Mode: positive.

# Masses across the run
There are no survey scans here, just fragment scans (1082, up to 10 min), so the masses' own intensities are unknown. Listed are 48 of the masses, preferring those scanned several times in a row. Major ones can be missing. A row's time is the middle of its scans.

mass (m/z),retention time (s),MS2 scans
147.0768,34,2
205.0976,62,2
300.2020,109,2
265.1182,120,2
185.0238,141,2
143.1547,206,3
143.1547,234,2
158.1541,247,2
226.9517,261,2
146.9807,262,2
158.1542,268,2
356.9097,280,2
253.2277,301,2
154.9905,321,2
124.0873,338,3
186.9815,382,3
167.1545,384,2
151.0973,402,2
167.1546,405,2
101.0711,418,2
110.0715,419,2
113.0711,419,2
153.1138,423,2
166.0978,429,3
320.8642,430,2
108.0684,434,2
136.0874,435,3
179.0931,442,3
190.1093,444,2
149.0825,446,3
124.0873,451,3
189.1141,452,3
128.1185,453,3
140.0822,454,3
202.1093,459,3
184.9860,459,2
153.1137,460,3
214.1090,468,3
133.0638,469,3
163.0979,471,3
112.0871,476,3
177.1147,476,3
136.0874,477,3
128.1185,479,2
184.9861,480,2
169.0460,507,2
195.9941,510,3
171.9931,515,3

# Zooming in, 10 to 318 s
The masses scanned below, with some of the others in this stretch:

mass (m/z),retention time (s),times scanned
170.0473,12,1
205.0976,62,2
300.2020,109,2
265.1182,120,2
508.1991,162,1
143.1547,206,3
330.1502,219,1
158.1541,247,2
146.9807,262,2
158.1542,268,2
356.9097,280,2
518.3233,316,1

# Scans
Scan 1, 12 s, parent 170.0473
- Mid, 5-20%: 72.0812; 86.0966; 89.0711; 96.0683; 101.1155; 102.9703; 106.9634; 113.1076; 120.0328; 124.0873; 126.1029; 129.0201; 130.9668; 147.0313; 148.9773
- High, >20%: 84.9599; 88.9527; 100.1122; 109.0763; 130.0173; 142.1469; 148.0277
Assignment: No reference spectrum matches. Formula: undetermined. Low-mass fragments fit 109.0763 C6H9N2+, 72.0812 C4H10N+.

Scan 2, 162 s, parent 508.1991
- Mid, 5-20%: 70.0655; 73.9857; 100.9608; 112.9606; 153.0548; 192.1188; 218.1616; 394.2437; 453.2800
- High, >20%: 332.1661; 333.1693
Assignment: C25H31FNO9+; most likely C25H30FNO9 as [M+H]+. No structure assigned. Class: Organooxygen compounds.
Candidates for C25H30FNO9 [M+H]+, with the chance of each: 0.15 COc1cc(OCC2CNCCC2c2ccc(F)cc2)ccc1OC1OC(C(=O)O)C(O)C(O)C1O | 0.05 COc1cc(OC2OC(C(=O)O)C(O)C(O)C2O)ccc1OCC1CNCCC1c1ccc(F)cc1 (in silico) | 0.03 COc1ccc(OCC2CNCCC2c2ccc(F)cc2)cc1OC1OC(C(=O)O)C(O)C(O)C1O (in silico) | 0.77 none of these
Peak assignments: m/z 70.0655 C4H8N+ | m/z 153.0548 C8H9O3+ | m/z 192.1188 C12H15FN+ | m/z 332.1661 C19H23FNO3+

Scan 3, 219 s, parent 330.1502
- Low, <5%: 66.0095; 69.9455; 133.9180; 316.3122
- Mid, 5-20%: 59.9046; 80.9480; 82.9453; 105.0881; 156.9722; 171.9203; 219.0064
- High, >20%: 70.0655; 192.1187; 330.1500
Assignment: Tentatively Paroxetine, Fc1ccc(C2CCNCC2COc2ccc3c(c2)OCO3)cc1 (C19H20FNO3, [M+H]+).

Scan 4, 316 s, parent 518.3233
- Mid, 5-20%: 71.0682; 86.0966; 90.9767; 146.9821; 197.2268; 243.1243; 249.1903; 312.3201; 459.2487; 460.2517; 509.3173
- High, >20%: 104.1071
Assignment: Likely the lipid LPC 16:0 (C24H50NO7P, [M+Na]+).
Peak assignments: m/z 86.0966 C5H12N+ | m/z 104.1071 C5H14NO+ | m/z 146.9821 C2H5NaO4P+ | m/z 197.2268 C14H29+ | m/z 459.2487 C21H41NaO7P+ loss of C3H9N

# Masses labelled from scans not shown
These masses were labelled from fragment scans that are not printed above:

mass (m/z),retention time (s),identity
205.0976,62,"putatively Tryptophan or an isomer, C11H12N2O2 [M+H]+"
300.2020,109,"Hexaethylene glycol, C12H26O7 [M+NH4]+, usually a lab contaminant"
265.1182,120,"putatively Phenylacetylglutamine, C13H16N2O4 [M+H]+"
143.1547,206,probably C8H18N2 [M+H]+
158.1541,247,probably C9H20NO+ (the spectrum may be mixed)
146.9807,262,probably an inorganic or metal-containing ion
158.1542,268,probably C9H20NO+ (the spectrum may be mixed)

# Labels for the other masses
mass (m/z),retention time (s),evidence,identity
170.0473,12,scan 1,not assigned
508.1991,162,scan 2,probably C25H30FNO9 [M+H]+
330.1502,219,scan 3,"tentatively Paroxetine, C19H20FNO3 [M+H]+"
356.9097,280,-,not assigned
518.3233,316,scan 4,"likely LPC 16:0, C24H50NO7P [M+Na]+"